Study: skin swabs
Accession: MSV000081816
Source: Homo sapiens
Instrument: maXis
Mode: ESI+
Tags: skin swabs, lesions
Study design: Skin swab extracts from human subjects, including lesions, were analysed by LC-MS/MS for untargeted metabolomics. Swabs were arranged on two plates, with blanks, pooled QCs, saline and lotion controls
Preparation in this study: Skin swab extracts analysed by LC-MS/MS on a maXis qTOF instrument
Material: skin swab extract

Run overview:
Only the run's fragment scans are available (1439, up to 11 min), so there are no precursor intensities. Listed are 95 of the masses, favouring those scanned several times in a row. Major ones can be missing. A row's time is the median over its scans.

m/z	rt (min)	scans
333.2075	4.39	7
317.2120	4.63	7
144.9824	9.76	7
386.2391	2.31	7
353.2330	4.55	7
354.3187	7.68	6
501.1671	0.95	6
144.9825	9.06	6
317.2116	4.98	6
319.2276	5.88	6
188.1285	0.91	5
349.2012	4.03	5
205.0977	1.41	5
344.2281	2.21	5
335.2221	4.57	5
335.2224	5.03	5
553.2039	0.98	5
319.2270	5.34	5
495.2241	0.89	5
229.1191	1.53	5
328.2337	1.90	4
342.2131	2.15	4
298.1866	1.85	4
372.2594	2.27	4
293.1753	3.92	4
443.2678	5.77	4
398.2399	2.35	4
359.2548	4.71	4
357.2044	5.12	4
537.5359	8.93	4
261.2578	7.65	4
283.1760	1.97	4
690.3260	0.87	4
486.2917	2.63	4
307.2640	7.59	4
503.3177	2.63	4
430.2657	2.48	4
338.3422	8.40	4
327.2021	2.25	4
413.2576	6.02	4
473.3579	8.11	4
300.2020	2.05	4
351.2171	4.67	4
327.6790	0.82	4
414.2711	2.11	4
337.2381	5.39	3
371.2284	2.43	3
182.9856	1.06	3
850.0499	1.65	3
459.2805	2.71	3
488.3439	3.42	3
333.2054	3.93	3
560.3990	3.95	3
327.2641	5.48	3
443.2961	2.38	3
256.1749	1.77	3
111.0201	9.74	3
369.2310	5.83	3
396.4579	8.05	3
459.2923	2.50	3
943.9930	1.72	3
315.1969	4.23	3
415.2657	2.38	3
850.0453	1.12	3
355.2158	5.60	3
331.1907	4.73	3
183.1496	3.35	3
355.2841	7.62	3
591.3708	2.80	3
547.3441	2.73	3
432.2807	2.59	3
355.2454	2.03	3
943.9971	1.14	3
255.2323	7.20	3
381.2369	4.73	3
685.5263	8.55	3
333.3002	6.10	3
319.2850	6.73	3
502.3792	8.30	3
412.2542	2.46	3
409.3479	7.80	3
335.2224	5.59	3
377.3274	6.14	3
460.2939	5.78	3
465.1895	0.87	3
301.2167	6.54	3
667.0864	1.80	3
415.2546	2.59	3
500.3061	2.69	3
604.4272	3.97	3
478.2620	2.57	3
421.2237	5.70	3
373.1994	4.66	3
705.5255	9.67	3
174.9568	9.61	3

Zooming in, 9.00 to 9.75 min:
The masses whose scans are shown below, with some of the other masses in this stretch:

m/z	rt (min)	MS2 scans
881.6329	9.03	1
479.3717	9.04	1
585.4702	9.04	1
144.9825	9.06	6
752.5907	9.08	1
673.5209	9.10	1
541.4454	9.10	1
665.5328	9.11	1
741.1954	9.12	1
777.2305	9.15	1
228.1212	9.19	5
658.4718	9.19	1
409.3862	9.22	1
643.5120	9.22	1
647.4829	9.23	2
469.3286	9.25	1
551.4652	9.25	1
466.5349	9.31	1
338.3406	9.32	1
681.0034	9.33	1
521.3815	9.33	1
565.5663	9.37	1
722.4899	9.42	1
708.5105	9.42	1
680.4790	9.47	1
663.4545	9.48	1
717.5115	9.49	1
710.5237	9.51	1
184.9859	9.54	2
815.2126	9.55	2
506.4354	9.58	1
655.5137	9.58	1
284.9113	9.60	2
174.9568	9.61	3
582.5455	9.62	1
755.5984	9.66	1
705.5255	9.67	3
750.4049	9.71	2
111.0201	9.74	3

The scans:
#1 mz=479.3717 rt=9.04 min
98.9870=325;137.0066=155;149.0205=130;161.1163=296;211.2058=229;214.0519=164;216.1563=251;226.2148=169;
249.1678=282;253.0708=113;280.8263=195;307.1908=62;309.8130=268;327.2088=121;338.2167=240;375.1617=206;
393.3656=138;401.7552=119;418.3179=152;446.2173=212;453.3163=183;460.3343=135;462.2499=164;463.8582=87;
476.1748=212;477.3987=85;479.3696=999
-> Composition C27H52NaO5+; not identified further. Another ion of the same compound would help confirm this. Some main peaks are unassigned, so the spectrum may be mixed.

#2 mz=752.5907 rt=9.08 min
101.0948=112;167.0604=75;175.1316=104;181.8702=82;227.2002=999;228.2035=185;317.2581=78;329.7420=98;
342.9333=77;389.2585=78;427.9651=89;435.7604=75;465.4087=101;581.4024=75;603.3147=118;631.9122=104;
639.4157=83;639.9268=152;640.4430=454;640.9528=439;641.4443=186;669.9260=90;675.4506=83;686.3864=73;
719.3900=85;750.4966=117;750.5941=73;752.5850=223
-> Ion formula probably C40H82NO11+. A better scan would help confirm this. Some main peaks are unassigned, so the spectrum may be mixed.

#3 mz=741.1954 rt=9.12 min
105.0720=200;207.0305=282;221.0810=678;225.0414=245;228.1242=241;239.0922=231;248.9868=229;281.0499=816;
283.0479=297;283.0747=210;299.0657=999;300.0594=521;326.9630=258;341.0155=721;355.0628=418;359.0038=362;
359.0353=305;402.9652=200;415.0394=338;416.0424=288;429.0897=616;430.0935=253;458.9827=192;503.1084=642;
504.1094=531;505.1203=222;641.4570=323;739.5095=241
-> Reads as siloxane background ion. A better scan would help confirm this.

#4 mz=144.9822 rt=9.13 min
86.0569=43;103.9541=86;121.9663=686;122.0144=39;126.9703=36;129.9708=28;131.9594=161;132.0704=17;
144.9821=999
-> Ion formula probably C5H2N2NaS+. A better scan would help confirm this.

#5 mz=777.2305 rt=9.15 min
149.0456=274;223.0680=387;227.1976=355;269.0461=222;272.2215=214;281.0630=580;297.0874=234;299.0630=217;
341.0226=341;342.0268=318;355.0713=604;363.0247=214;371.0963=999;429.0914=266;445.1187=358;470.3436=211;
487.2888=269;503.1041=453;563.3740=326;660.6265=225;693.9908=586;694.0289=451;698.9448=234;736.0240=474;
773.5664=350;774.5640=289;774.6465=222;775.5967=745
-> Reads as siloxane background ion. A better scan would help confirm this.

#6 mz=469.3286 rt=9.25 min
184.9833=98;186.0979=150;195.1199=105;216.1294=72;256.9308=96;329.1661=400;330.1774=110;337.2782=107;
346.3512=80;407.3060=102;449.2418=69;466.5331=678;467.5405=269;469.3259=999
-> Composition C28H46NaO4+; not identified further. Another ion of the same compound would help confirm this. Some main peaks are unassigned, so the spectrum may be mixed.

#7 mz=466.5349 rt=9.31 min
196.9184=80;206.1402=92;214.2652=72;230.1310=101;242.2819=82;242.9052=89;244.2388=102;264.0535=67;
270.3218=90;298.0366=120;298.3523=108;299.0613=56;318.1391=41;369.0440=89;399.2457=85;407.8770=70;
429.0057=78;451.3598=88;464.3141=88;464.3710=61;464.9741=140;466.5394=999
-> Ion formula probably C32H68N+. A better scan would help confirm this.

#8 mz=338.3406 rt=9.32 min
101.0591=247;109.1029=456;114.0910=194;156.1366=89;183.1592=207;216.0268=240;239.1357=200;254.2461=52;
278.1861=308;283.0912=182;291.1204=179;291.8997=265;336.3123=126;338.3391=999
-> Ion formula probably C22H44NO+. A better scan would help confirm this.

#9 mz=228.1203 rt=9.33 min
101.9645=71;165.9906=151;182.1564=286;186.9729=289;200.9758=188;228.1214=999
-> Composition C9H19NNaO4+; not identified further. Another ion of the same compound would help confirm this.

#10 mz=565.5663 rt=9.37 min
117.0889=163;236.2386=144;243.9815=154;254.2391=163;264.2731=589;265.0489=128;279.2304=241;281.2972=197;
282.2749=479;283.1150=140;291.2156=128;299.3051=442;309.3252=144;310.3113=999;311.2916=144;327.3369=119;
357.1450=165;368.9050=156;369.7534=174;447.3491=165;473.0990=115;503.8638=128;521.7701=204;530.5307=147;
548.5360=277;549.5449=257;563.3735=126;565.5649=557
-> Ion formula probably C36H73N2O2+.

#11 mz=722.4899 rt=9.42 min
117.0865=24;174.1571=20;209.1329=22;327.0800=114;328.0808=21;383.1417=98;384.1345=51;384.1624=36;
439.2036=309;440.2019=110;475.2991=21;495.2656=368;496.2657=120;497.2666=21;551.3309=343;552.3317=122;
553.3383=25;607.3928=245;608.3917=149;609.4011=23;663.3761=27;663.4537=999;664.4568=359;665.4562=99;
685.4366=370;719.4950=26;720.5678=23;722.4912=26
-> Ion formula probably C44H69NO5P+.
Assigned peaks: 439.2036 = C26H32O4P+ | 440.2019 = C25H31NO4P+ | 495.2656 = C30H40O4P+ | 496.2657 = C29H39NO4P+ | 551.3309 = C34H48O4P+ | 607.3928 = C38H56O4P+ | 608.3917 = C37H55NO4P+ | 663.4537 = C42H64O4P+ loss of C2H5NO | 722.4912 = precursor

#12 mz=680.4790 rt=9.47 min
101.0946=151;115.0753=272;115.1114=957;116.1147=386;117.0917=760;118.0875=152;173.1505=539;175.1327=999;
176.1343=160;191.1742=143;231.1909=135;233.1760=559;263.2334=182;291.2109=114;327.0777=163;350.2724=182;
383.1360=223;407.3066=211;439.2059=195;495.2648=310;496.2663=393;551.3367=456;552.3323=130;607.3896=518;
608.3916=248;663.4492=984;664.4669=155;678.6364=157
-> Ion formula probably C42H67NO4P+.
Assigned peaks: 101.0946 = C6H13O+ | 115.1114 = C7H15O+ | 383.1360 = C22H24O4P+ | 439.2059 = C26H32O4P+ | 495.2648 = C30H40O4P+ | 496.2663 = C29H39NO4P+ | 607.3896 = C38H56O4P+ loss of C4H11N | 663.4492 = C42H64O4P+ loss of NH3

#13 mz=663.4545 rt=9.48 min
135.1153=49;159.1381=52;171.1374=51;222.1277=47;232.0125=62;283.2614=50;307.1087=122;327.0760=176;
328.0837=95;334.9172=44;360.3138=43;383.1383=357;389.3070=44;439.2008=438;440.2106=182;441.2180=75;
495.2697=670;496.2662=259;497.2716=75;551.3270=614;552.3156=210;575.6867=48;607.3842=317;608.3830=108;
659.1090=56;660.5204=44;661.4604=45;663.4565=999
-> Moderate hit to Tris(2,4-di-tert-butylphenyl)phosphate, CC(C)(C)c1ccc(OP(=O)(Oc2ccc(C(C)(C)C)cc2C(C)(C)C)Oc2ccc(C(C)(C)C)cc2C(C)(C)C)c(C(C)(C)C)c1; C42H63O4P as [M+H]+. The formula is firmer than the structure.
Assigned peaks: 327.0760 = C18H16O4P+ | 383.1383 = C22H24O4P+ | 439.2008 = C26H32O4P+ | 495.2697 = C30H40O4P+ | 551.3270 = C34H48O4P+ | 663.4565 = precursor

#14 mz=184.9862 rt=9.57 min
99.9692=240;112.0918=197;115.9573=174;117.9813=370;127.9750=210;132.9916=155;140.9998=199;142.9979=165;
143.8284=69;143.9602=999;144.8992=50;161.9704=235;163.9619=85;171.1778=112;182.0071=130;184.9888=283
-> Reads as inorganic or metal-containing ion. A better scan would help confirm this.

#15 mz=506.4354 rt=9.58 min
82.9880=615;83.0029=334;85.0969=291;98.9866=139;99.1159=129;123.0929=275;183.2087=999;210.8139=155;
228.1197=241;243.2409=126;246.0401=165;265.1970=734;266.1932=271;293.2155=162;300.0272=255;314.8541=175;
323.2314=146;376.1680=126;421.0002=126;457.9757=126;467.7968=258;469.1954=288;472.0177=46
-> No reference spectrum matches. No formula scored well. Small ions: 123.0929 C7H11N2+, 99.1159 C7H15+.

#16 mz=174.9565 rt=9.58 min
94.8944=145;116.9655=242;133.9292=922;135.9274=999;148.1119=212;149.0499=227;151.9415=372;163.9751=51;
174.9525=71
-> Reads as inorganic or metal-containing ion.

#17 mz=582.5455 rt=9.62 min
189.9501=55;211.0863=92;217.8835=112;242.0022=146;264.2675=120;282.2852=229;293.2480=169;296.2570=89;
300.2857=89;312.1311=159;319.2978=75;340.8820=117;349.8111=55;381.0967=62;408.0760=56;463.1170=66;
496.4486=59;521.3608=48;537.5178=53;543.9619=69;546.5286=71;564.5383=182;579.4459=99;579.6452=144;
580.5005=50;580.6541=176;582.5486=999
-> Ion formula probably C36H72NO4+.

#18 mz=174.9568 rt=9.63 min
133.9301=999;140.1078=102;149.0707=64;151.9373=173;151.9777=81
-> Reads as inorganic or metal-containing ion.

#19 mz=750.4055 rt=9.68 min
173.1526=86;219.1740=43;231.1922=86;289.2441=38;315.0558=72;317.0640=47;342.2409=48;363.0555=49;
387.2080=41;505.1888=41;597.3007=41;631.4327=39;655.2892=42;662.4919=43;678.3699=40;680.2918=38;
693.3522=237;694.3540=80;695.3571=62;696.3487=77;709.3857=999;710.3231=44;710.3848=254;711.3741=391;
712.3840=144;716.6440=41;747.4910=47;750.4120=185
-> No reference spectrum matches. Formula candidates: C39H60NO13+, score 0.12.

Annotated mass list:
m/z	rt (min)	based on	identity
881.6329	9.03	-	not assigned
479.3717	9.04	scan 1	probably C27H52NaO5+ (the spectrum may be mixed)
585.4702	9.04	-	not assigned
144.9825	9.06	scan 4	tentatively C5H2N2NaS+
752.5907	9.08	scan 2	tentatively C40H82NO11+ (the spectrum may be mixed)
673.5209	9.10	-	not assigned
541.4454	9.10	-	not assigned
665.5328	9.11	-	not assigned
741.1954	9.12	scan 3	probably a siloxane background ion
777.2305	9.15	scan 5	probably a siloxane background ion
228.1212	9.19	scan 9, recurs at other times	probably C9H19NNaO4+ (perhaps background, or a peak's tail)
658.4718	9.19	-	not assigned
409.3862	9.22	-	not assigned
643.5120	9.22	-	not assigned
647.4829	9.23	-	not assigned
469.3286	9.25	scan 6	probably C28H46NaO4+ (the spectrum may be mixed)
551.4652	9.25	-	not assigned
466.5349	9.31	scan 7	tentatively C32H68N+
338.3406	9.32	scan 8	tentatively C22H44NO+
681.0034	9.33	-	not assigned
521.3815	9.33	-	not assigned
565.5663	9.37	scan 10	tentatively C36H73N2O2+
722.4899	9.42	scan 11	tentatively C44H69NO5P+
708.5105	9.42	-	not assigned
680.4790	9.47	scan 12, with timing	probably [M+NH4]+ of the molecule that gives 663.4545 (tentatively Tris(2,4-di-tert-butylphenyl)phosphate or an isomer), usually a lab contaminant
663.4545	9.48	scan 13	tentatively Tris(2,4-di-tert-butylphenyl)phosphate or an isomer, C42H63O4P [M+H]+, usually a lab contaminant
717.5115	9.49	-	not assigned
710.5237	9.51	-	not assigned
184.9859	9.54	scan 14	probably an inorganic or metal-containing ion
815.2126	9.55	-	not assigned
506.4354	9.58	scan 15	not assigned
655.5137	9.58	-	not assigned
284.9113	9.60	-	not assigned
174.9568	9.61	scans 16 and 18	probably an inorganic or metal-containing ion
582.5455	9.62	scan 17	tentatively C36H72NO4+
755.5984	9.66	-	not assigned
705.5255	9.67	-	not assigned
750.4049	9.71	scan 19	not assigned
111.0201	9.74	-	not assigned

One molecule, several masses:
- At 9.48 min, 2 masses probably come from one molecule, tentatively Tris(2,4-di-tert-butylphenyl)phosphate or an isomer (C42H63O4P), usually a lab contaminant: 663.4545 [M+H]+ and 680.4790 [M+NH4]+.